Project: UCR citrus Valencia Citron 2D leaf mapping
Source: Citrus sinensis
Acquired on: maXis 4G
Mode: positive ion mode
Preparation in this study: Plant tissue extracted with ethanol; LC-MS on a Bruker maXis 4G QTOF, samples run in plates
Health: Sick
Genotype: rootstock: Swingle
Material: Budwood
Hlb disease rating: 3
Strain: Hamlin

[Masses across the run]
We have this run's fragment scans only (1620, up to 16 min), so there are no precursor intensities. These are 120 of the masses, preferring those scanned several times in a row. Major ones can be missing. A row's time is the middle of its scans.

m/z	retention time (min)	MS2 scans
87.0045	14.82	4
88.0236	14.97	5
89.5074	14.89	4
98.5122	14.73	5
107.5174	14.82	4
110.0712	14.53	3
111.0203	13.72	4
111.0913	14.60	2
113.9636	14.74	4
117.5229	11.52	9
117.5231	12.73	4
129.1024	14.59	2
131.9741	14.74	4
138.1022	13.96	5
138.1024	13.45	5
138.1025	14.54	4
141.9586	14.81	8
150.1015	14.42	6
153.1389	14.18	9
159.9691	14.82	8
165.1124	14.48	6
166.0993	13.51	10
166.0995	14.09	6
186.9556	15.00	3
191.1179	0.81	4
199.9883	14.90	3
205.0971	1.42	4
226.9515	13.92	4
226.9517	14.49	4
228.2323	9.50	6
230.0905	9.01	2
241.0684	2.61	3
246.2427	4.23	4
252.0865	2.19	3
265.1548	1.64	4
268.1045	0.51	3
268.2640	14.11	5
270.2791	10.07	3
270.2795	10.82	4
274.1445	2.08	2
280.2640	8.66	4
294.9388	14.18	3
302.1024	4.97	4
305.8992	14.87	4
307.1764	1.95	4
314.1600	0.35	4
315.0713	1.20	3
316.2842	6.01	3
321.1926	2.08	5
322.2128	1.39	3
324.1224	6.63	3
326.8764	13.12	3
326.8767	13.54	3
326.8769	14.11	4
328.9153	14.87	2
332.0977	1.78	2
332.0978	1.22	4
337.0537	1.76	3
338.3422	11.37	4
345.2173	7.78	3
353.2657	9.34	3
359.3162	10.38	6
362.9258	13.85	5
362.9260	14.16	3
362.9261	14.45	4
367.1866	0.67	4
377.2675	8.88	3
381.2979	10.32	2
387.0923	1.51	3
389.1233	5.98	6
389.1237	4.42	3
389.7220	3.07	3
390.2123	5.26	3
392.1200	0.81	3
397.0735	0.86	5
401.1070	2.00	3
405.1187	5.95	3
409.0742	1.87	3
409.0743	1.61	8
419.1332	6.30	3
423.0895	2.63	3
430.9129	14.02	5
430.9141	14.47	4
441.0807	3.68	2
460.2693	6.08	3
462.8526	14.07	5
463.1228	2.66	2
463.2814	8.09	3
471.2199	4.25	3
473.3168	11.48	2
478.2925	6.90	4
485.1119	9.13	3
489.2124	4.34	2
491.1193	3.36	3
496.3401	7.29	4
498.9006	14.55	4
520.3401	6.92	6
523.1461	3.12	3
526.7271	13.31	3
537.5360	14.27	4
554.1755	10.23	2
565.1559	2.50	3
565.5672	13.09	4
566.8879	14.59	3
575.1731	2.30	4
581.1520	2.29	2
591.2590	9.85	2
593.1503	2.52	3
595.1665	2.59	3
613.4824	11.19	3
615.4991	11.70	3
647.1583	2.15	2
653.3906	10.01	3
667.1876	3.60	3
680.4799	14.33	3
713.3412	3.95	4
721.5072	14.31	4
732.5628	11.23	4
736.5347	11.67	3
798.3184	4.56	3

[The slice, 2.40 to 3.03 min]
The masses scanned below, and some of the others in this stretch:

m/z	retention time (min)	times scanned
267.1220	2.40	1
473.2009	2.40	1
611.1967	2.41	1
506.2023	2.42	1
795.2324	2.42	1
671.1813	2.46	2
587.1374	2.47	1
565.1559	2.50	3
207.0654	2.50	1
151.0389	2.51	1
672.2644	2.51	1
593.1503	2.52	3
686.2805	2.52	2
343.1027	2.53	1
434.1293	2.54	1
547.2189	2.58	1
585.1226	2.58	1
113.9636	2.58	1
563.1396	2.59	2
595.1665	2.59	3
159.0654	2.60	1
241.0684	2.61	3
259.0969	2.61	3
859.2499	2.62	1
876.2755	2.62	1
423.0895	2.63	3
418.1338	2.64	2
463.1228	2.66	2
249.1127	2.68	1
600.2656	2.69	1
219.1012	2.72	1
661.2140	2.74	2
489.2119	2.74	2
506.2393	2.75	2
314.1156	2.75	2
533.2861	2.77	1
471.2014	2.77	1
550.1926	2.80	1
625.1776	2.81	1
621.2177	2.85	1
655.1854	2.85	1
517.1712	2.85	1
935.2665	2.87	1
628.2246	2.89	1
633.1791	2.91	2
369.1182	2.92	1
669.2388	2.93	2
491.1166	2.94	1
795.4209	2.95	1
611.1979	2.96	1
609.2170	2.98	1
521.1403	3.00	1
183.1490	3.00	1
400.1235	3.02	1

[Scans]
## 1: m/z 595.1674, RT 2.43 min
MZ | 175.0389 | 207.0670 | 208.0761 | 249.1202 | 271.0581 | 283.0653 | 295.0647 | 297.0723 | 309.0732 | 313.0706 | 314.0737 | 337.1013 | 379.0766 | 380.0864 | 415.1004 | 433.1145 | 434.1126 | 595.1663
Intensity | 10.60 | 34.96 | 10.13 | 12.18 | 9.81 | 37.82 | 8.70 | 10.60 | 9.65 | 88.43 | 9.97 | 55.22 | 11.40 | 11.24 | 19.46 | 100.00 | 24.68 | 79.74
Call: The ion is C27H31O15+.
Assigned peaks:
m/z 175.0389 C10H7O3+
m/z 207.0670 C11H11O4+
m/z 271.0581 C15H11O5+
m/z 283.0653 C9H15O10+
m/z 295.0647 C10H15O10+
m/z 309.0732 C18H13O5+
m/z 313.0706 C17H13O6+
m/z 415.1004 C21H19O9+
m/z 433.1145 C21H21O10+
m/z 595.1663 precursor

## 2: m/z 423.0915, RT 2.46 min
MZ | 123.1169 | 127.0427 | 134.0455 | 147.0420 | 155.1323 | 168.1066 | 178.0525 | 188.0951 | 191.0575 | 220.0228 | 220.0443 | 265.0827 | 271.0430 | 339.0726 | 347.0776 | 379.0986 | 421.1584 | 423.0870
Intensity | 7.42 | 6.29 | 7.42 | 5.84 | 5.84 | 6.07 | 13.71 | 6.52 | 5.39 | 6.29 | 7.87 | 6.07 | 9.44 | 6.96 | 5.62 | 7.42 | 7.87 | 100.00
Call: The ion is C17H20NaO11+. This scan alone may not settle the call.

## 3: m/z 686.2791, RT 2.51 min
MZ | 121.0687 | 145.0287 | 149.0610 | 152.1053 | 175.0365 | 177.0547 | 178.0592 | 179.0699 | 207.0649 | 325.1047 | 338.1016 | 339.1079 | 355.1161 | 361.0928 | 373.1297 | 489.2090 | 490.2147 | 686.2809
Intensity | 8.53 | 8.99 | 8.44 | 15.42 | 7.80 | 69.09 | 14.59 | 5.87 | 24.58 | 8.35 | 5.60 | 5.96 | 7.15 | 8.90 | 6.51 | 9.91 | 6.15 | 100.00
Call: Tentative composition C35H44NO13+. This scan alone may not settle the call.
Assigned peaks:
m/z 145.0287 C9H5O2+
m/z 149.0610 C9H9O2+
m/z 177.0547 C10H9O3+
m/z 179.0699 C10H11O3+
m/z 207.0649 C11H11O4+
m/z 325.1047 C19H17O5+
m/z 338.1016 C19H16NO5+
m/z 339.1079 C16H19O8+
m/z 355.1161 C20H19O6+
m/z 361.0928 C18H17O8+
m/z 373.1297 C20H21O7+
m/z 686.2809 precursor

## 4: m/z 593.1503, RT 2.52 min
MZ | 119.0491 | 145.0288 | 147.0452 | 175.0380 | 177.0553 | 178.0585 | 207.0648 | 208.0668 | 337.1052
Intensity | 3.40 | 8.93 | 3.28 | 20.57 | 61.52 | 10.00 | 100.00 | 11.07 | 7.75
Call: C27H29O15+; most likely C27H28O15 as [M+H]+. No structure assigned. Class: Organooxygen compounds.
Assigned peaks:
m/z 145.0288 C9H5O2+
m/z 175.0380 C10H7O3+
m/z 177.0553 C10H9O3+
m/z 207.0648 C11H11O4+
m/z 337.1052 C20H17O5+

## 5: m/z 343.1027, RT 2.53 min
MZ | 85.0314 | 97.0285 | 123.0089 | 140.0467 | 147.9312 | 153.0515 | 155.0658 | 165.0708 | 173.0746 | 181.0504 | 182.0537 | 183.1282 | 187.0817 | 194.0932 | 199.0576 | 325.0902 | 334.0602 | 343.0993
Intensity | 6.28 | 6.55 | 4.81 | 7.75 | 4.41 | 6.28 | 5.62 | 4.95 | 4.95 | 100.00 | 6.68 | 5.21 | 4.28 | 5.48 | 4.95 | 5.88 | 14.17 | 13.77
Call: C15H19O9+; most likely C15H18O9 as [M+H]+. No structure assigned.
Assigned peaks:
m/z 97.0285 C5H5O2+
m/z 165.0708 C13H9+
m/z 181.0504 C9H9O4+
m/z 325.0902 C15H17O8+ (loss of H2O)
m/z 343.0993 precursor

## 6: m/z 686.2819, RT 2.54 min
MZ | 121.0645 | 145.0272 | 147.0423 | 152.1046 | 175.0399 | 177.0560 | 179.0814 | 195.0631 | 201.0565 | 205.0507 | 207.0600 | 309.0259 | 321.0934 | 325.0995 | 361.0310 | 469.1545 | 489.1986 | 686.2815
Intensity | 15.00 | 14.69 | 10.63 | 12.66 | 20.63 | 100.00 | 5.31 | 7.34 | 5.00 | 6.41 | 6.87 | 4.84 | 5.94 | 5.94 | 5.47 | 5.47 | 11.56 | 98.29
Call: Tentative composition C35H44NO13+. This scan alone may not settle the call.
Assigned peaks:
m/z 121.0645 C8H9O+
m/z 145.0272 C9H5O2+
m/z 175.0399 C10H7O3+
m/z 177.0560 C10H9O3+
m/z 205.0507 C11H9O4+
m/z 309.0259 C13H9O9+
m/z 321.0934 C23H13O2+
m/z 489.1986 C22H33O12+
m/z 686.2815 precursor

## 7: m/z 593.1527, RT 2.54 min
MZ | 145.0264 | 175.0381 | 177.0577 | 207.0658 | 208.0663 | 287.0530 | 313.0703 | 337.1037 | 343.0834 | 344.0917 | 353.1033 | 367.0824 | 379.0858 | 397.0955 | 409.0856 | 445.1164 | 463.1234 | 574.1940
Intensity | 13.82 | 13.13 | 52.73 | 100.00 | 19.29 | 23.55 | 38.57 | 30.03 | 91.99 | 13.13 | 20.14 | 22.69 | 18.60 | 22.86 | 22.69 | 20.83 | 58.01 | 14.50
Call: Tentative composition C27H29O15+.
Assigned peaks:
m/z 175.0381 C10H7O3+
m/z 207.0658 C11H11O4+
m/z 287.0530 C15H11O6+
m/z 313.0703 C17H13O6+
m/z 343.0834 C18H15O7+
m/z 353.1033 C20H17O6+
m/z 367.0824 C20H15O7+
m/z 379.0858 C14H19O12+
m/z 463.1234 C22H23O11+

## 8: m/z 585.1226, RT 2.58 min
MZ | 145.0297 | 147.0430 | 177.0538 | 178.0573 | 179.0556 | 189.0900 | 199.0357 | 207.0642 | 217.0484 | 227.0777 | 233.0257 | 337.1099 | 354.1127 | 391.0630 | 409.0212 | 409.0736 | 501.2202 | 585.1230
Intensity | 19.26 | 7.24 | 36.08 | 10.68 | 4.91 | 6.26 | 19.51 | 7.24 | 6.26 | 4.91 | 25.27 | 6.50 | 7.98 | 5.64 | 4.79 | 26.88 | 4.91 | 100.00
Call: C26H26NaO14+; most likely C26H26O14 as [M+Na]+. No structure assigned. This scan alone may not settle the call.
Assigned peaks:
m/z 145.0297 C9H5O2+
m/z 199.0357 C10H8NaO3+
m/z 227.0777 C7H15O8+
m/z 233.0257 C6H10NaO8+
m/z 585.1230 precursor
Ranked candidates for C26H26O14 [M+Na]+:
COc1cc(C=CC(=O)OC(C(=O)O)C(O)C(OC(=O)C=Cc2ccc(O)c(OC)c2)C(O)C(=O)O)ccc1O (17%)
COc1cc(C=CC(=O)OC(C(=O)O)C(O)C(O)C(OC(=O)C=Cc2ccc(O)c(OC)c2)C(=O)O)ccc1O (in silico) (10%)
none of these (73%)

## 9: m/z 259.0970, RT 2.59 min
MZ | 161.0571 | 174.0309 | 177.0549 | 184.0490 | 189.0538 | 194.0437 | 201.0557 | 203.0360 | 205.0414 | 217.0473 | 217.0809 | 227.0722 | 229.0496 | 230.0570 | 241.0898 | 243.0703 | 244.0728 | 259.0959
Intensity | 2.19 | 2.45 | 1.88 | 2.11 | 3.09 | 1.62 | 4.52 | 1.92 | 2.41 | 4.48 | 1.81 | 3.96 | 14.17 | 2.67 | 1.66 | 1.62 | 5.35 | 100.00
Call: C15H15O4+; most likely C15H14O4 as [M+H]+. No structure assigned.
Assigned peaks:
m/z 177.0549 C10H9O3+ (loss of C5H6O)
m/z 189.0538 C11H9O3+ (loss of C4H6O)
m/z 201.0557 C12H9O3+ (loss of C3H6O)
m/z 227.0722 C14H11O3+ (loss of CH4O)
m/z 229.0496 C13H9O4+ (loss of C2H6)
m/z 259.0959 precursor
Ranked candidates for C15H14O4 [M+H]+:
4-methoxy-8,8-dimethylpyrano[2,3-f]chromen-2-one, COc1cc(=O)oc2c3c(ccc12)OC(C)(C)C=C3 (9%)
Alloxanthoxyletin, COc1cc2oc(=O)ccc2c2c1C=CC(C)(C)O2 (8%)
Xanthoxyletin, COc1c2c(cc3oc(=O)ccc13)OC(C)(C)C=C2 (7%)
5-Methoxyseselin, COc1cc2c(c3oc(=O)ccc13)C=CC(C)(C)O2 (4%)
none of these (72%)

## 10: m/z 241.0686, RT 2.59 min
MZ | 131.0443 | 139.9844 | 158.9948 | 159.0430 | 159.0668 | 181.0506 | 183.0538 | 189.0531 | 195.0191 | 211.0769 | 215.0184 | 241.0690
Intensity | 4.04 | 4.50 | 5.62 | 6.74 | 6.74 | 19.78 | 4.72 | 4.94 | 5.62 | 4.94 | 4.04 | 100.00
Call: [M+Na]+ of C9H14O6; best candidate, uncertain: triacetin, CC(=O)OCC(COC(C)=O)OC(C)=O.

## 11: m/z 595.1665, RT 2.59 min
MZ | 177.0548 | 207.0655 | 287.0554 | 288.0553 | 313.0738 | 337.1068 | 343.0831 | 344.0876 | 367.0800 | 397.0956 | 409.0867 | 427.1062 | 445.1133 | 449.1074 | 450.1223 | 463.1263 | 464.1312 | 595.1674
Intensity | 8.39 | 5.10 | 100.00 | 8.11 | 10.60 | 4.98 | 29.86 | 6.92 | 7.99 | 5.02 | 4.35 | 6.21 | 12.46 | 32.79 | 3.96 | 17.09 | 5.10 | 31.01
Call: The ion is C27H31O15+. Class: Flavonoids.
Assigned peaks:
m/z 177.0548 C10H9O3+
m/z 207.0655 C11H11O4+
m/z 287.0554 C15H11O6+
m/z 313.0738 C10H17O11+
m/z 337.1068 C20H17O5+
m/z 343.0831 C18H15O7+
m/z 367.0800 C20H15O7+
m/z 445.1133 C22H21O10+
m/z 449.1074 C21H21O11+
m/z 463.1263 C22H23O11+
m/z 595.1674 precursor

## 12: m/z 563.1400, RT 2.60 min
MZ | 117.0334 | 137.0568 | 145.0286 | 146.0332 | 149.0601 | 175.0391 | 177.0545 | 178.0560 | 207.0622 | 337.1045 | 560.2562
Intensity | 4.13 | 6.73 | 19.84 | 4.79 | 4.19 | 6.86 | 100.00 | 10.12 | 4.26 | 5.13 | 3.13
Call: Elutes with scan 8, and together they fit one molecule, C26H26O14, as [M+Na]+ there and [M+H]+ here. That would make the ion C26H27O14+.
Assigned peaks:
m/z 117.0334 C8H5O+
m/z 145.0286 C9H5O2+
m/z 149.0601 C9H9O2+
m/z 175.0391 C10H7O3+
m/z 177.0545 C10H9O3+
m/z 337.1045 C20H17O5+
Ranked candidates for C26H26O14 [M+H]+:
COc1cc(C=CC(=O)OC(C(=O)O)C(O)C(OC(=O)C=Cc2ccc(O)c(OC)c2)C(O)C(=O)O)ccc1O (26%)
COc1cc(C=CC(=O)OC(C(=O)O)C(O)C(O)C(OC(=O)C=Cc2ccc(O)c(OC)c2)C(=O)O)ccc1O (in silico) (9%)
none of these (65%)

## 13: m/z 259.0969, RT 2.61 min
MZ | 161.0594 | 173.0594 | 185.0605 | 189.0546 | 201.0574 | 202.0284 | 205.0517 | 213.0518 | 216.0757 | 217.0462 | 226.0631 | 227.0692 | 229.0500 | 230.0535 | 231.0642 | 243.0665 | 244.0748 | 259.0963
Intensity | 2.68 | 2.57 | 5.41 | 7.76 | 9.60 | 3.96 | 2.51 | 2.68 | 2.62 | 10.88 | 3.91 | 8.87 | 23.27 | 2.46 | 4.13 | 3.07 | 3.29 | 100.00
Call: The ion is C15H15O4+. Possibly formed in the source.
Assigned peaks:
m/z 161.0594 C10H9O2+ (loss of C5H6O2)
m/z 173.0594 C11H9O2+ (loss of C4H6O2)
m/z 185.0605 C12H9O2+ (loss of C3H6O2)
m/z 189.0546 C11H9O3+ (loss of C4H6O)
m/z 227.0692 C14H11O3+ (loss of CH4O)
m/z 229.0500 C13H9O4+ (loss of C2H6)
m/z 231.0642 C13H11O4+ (loss of C2H4)
m/z 243.0665 C14H11O4+ (loss of CH4)
m/z 259.0963 precursor

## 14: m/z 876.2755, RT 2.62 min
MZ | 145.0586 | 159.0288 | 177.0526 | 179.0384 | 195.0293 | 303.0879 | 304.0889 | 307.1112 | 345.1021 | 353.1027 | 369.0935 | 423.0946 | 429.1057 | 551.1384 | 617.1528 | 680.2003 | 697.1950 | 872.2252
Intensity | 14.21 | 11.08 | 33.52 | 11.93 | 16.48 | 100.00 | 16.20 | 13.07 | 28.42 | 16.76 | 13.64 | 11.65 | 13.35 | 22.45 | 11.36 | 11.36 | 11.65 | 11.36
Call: Tentative composition C37H50NO23+.
Assigned peaks:
m/z 159.0288 C6H7O5+
m/z 195.0293 C9H7O5+
m/z 303.0879 C16H15O6+
m/z 307.1112 C23H15O+
m/z 345.1021 C11H21O12+
m/z 353.1027 C20H17O6+
m/z 551.1384 C25H27O14+
m/z 617.1528 C22H33O20+
m/z 697.1950 C31H37O18+

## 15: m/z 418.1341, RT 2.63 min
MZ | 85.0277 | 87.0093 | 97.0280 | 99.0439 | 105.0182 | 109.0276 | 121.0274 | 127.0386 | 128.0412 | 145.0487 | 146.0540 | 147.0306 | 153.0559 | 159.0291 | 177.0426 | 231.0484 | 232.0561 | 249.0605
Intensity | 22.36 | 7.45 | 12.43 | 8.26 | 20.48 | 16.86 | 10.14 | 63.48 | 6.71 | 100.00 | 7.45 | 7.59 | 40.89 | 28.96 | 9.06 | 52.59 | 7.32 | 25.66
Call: C17H24NO11+; most likely C17H20O11 as [M+NH4]+. No structure assigned. Class: Organooxygen compounds.
Assigned peaks:
m/z 85.0277 C4H5O2+
m/z 97.0280 C5H5O2+
m/z 99.0439 C5H7O2+
m/z 105.0182 C3H5O4+
m/z 109.0276 C6H5O2+
m/z 121.0274 C7H5O2+
m/z 127.0386 C6H7O3+
m/z 145.0487 C6H9O4+
m/z 153.0559 C8H9O3+
m/z 159.0291 C6H7O5+
m/z 231.0484 C9H11O7+
m/z 249.0605 C9H13O8+
Ranked candidates for C17H20O11 [M+NH4]+:
COC(=O)c1ccccc1OC1OC(COC(=O)CC(=O)O)C(O)C(O)C1O (in silico) (11%)
none of these (89%)

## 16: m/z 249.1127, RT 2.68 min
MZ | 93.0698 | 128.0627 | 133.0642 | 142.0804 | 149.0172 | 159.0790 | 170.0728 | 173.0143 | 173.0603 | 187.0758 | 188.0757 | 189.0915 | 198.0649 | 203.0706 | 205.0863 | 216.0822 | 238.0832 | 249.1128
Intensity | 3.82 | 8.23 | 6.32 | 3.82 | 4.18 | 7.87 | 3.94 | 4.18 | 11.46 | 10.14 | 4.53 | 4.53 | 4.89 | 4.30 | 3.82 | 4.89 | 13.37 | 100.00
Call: Tentative composition C14H17O4+.
Assigned peaks:
m/z 93.0698 C7H9+
m/z 133.0642 C9H9O+
m/z 159.0790 C11H11O+ (loss of C3H6O3)
m/z 173.0603 C11H9O2+ (loss of C3H8O2)
m/z 187.0758 C12H11O2+ (loss of C2H6O2)
m/z 189.0915 C12H13O2+ (loss of C2H4O2)
m/z 203.0706 C12H11O3+ (loss of C2H6O)
m/z 205.0863 C12H13O3+ (loss of C2H4O)
m/z 249.1128 precursor

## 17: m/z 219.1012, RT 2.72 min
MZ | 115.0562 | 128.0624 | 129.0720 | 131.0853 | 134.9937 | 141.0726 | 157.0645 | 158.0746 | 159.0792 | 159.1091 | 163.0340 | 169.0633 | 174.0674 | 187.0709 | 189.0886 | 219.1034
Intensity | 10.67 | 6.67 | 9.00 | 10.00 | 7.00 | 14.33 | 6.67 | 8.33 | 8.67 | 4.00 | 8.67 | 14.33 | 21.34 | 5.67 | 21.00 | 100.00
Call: The ion is C13H15O3+.

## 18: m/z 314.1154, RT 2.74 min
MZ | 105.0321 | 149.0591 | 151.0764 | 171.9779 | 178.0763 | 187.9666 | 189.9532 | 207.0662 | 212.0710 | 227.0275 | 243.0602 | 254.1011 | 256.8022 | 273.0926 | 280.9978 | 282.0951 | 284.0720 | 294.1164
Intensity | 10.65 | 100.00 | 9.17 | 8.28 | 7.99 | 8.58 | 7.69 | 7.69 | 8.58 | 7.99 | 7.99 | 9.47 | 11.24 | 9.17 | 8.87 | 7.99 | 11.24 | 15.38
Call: Candidate ion formulas, none certain: C14H21NO5P+ 0.26; C21H16NO2+ 0.09. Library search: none.

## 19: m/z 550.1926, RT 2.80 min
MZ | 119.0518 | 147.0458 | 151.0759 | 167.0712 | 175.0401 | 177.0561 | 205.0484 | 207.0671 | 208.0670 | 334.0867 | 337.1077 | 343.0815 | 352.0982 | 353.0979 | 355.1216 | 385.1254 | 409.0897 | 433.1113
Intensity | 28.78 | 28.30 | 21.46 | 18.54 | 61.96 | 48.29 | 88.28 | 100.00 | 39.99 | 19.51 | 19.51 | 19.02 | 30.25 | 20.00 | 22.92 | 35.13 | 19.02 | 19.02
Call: Tentative composition C26H32NO12+.
Assigned peaks:
m/z 151.0759 C9H11O2+
m/z 167.0712 C9H11O3+
m/z 175.0401 C10H7O3+
m/z 177.0561 C10H9O3+
m/z 205.0484 C11H9O4+
m/z 337.1077 C20H17O5+
m/z 343.0815 C18H15O7+
m/z 355.1216 C13H23O11+
m/z 385.1254 C21H21O7+
m/z 433.1113 C21H21O10+

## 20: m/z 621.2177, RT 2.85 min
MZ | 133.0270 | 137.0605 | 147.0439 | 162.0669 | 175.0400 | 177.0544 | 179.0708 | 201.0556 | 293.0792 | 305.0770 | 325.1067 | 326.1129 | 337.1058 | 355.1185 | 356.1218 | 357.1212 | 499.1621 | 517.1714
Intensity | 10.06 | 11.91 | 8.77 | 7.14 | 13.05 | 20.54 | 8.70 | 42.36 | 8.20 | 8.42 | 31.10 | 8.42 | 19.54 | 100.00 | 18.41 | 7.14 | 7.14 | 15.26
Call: [M+H]+ of C30H36O14; a weak lead is COc1cc(C2Oc3c(OC)cc(C=CC(=O)OCC4OC(OC(C)(C)C(=O)O)C(O)C(O)C4O)cc3C2CO)ccc1O or something close to it. Class: 2-arylbenzofuran flavonoids.
Assigned peaks:
m/z 133.0270 C8H5O2+
m/z 137.0605 C8H9O2+
m/z 147.0439 C9H7O2+
m/z 175.0400 C10H7O3+
m/z 177.0544 C10H9O3+
m/z 179.0708 C10H11O3+
m/z 201.0556 C12H9O3+
m/z 293.0792 C18H13O4+
m/z 325.1067 C19H17O5+
m/z 337.1058 C20H17O5+
m/z 355.1185 C20H19O6+
m/z 499.1621 C26H27O10+
m/z 517.1714 C26H29O11+

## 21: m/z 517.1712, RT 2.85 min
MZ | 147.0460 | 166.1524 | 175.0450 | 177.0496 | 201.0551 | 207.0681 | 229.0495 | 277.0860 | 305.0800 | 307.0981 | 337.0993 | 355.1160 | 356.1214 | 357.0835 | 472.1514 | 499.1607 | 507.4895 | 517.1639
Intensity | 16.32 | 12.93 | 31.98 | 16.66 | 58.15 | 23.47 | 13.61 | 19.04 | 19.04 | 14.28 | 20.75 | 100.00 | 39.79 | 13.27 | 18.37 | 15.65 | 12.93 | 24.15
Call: Tentative composition C26H29O11+. This scan alone may not settle the call.
Assigned peaks:
m/z 201.0551 C12H9O3+
m/z 229.0495 C13H9O4+
m/z 277.0860 C18H13O3+
m/z 305.0800 C19H13O4+
m/z 307.0981 C19H15O4+
m/z 355.1160 C20H19O6+
m/z 357.0835 C15H17O10+
m/z 499.1607 C26H27O10+ (loss of H2O)

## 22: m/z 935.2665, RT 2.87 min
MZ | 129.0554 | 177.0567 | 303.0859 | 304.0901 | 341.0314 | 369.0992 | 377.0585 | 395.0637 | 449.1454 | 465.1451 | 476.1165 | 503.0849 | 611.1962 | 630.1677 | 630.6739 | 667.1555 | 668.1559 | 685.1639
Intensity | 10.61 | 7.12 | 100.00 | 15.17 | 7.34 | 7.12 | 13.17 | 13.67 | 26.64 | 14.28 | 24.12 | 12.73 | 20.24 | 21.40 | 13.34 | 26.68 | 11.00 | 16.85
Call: C39H51O26+; most likely C39H50O26 as [M+H]+. No structure assigned.
Assigned peaks:
m/z 129.0554 C6H9O3+
m/z 303.0859 C16H15O6+
m/z 341.0314 C17H9O8+
m/z 369.0992 C20H17O7+
m/z 449.1454 C22H25O10+
m/z 611.1962 C28H35O15+

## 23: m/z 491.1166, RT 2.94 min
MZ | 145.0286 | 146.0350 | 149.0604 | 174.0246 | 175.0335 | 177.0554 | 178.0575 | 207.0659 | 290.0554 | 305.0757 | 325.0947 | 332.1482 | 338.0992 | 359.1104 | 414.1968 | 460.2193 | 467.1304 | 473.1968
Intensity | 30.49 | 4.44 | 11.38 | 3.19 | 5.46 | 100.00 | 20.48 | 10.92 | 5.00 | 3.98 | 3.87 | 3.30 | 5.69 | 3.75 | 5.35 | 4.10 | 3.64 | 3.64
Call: C23H23O12+; most likely C23H22O12 as [M+H]+. No structure assigned. Class: Cinnamic acids and derivatives.
Assigned peaks:
m/z 145.0286 C9H5O2+
m/z 149.0604 C9H9O2+
m/z 177.0554 C10H9O3+
m/z 207.0659 C11H11O4+

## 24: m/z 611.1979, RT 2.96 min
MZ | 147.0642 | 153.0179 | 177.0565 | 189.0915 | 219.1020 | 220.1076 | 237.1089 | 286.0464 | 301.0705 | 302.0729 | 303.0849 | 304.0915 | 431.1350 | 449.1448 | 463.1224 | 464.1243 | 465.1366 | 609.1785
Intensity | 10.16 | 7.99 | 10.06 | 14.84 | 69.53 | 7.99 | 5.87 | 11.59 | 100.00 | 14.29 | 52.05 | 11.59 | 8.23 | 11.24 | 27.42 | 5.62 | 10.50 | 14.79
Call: [M+H]+ of C28H34O15; probably Hesperidin, COc1ccc(C2CC(=O)c3c(O)cc(OC4OC(COC5OC(C)C(O)C(O)C5O)C(O)C(O)C4O)cc3O2)cc1O or a near isomer. Class: Flavonoids.
Assigned peaks:
m/z 147.0642 C6H11O4+
m/z 153.0179 C7H5O4+
m/z 189.0915 C12H13O2+
m/z 219.1020 C13H15O3+
m/z 301.0705 C16H13O6+
m/z 303.0849 C16H15O6+
m/z 431.1350 C22H23O9+
m/z 449.1448 C22H25O10+
m/z 463.1224 C22H23O11+
m/z 465.1366 C22H25O11+
Ranked candidates for C28H34O15 [M+H]+:
Hesperidin, COc1ccc(C2CC(=O)c3c(O)cc(OC4OC(COC5OC(C)C(O)C(O)C5O)C(O)C(O)C4O)cc3O2)cc1O (33%)
Neohesperidin, COc1ccc(C2CC(=O)c3c(O)cc(OC4OC(CO)C(O)C(O)C4OC4OC(C)C(O)C(O)C4O)cc3O2)cc1O (4%)
Clematin, COc1cc(C2CC(=O)c3c(O)cc(OC4OC(COC5OC(C)C(O)C(O)C5O)C(O)C(O)C4O)cc3O2)ccc1O (4%)
COc1ccc(C=CC(=O)c2c(O)cc(OC3OC(CO)C(O)C(O)C3OC3OC(C)C(O)C(O)C3O)cc2O)cc1O (4%)
none of these (55%)

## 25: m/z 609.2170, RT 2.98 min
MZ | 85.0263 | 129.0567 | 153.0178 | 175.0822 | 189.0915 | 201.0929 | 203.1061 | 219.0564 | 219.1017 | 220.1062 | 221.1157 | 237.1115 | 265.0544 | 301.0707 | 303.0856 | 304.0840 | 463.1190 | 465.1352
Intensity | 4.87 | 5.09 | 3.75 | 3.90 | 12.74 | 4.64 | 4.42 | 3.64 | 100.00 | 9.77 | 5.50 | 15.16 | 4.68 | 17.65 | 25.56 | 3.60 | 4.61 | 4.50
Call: C29H37O14+; most likely C29H36O14 as [M+H]+. No structure assigned.
Assigned peaks:
m/z 189.0915 C12H13O2+
m/z 201.0929 C13H13O2+
m/z 203.1061 C13H15O2+
m/z 219.1017 C13H15O3+
m/z 221.1157 C13H17O3+
m/z 237.1115 C13H17O4+
m/z 265.0544 C9H13O9+
m/z 301.0707 C16H13O6+
m/z 303.0856 C16H15O6+
m/z 465.1352 C22H25O11+

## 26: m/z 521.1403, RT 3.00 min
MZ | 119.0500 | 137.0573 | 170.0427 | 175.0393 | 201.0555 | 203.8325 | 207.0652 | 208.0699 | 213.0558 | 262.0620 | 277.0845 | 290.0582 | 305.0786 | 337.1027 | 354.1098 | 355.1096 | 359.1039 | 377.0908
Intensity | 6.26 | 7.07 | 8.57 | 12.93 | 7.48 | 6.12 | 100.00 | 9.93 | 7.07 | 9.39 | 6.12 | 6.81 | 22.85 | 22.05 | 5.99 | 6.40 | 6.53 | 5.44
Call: Candidate ion formulas, none certain: C26H26NaO10+ 0.13; C23H25N2O12+ 0.10. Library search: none.

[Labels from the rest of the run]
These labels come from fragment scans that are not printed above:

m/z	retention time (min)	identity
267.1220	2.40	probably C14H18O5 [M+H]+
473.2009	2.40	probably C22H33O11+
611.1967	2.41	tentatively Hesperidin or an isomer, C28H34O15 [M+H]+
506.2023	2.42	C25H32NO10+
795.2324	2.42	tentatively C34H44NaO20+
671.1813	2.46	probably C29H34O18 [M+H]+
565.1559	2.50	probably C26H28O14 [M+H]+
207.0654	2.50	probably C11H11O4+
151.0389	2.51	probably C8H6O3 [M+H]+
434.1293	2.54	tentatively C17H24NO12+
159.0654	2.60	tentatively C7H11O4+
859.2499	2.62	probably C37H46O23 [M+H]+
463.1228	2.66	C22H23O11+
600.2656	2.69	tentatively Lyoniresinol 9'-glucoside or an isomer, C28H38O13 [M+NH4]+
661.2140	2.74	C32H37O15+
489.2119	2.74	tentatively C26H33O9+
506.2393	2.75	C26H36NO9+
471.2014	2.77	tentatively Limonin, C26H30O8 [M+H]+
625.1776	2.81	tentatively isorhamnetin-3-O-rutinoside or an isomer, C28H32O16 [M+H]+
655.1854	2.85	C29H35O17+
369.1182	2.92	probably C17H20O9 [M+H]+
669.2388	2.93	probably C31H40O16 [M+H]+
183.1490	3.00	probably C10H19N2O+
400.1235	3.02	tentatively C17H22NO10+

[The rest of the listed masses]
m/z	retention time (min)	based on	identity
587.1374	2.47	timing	probably [M+Na]+ of the molecule that gives 565.1559 (C26H28O14)
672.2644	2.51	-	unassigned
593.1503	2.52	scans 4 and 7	probably C27H28O15 [M+H]+
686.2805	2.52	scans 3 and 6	tentatively C35H44NO13+
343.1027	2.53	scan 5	probably C15H18O9 [M+H]+
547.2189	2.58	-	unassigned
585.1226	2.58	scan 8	probably C26H26O14 [M+Na]+
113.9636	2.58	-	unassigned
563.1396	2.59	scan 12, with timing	probably [M+H]+ of the molecule that gives 585.1226 (C26H26O14)
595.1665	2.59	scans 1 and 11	C27H31O15+
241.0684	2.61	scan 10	tentatively triacetin, C9H14O6 [M+Na]+
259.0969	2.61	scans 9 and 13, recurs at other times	probably C15H14O4 [M+H]+ (perhaps background, or a peak's tail)
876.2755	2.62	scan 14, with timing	probably [M+NH4]+ of the molecule that gives 859.2499 (C37H46O23)
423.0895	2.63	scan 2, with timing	probably [M+Na]+ of the molecule that gives 418.1338 (C17H20O11)
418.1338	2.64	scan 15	probably C17H20O11 [M+NH4]+
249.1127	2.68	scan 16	tentatively C14H17O4+
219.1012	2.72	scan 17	probably C13H15O3+
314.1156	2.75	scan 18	unassigned
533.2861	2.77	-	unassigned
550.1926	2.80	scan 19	tentatively C26H32NO12+
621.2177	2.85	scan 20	tentatively COc1cc(C2Oc3c(OC)cc(C=CC(=O)OCC4OC(OC(C)(C)C(=O)O)C(O)C(O)C4O)cc3C2CO)ccc1O or an isomer, C30H36O14 [M+H]+
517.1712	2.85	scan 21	tentatively C26H29O11+
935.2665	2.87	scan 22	probably C39H50O26 [M+H]+
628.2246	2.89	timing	probably [M+NH4]+ of the molecule that gives 611.1979 (likely Hesperidin or an isomer)
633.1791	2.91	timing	probably [M+Na]+ of the molecule that gives 611.1979 (likely Hesperidin or an isomer)
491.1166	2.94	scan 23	probably C23H22O12 [M+H]+
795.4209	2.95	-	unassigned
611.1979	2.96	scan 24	likely Hesperidin or an isomer, C28H34O15 [M+H]+
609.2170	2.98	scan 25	probably C29H36O14 [M+H]+
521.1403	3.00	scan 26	unassigned

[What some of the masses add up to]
- At 2.50 min, 2 masses probably come from one molecule, C26H28O14: 565.1559 [M+H]+ and 587.1374 [M+Na]+.
- At 2.58 min, 2 masses probably come from one molecule, C26H26O14: 585.1226 [M+Na]+ and 563.1396 [M+H]+.
- At 2.62 min, 2 masses probably come from one molecule, C37H46O23: 859.2499 [M+H]+ and 876.2755 [M+NH4]+.
- At 2.64 min, 2 masses probably come from one molecule, C17H20O11: 418.1338 [M+NH4]+ and 423.0895 [M+Na]+.
- At 2.96 min, 3 masses probably come from one molecule, likely Hesperidin or an isomer (C28H34O15): 611.1979 [M+H]+, 633.1791 [M+Na]+ and 628.2246 [M+NH4]+.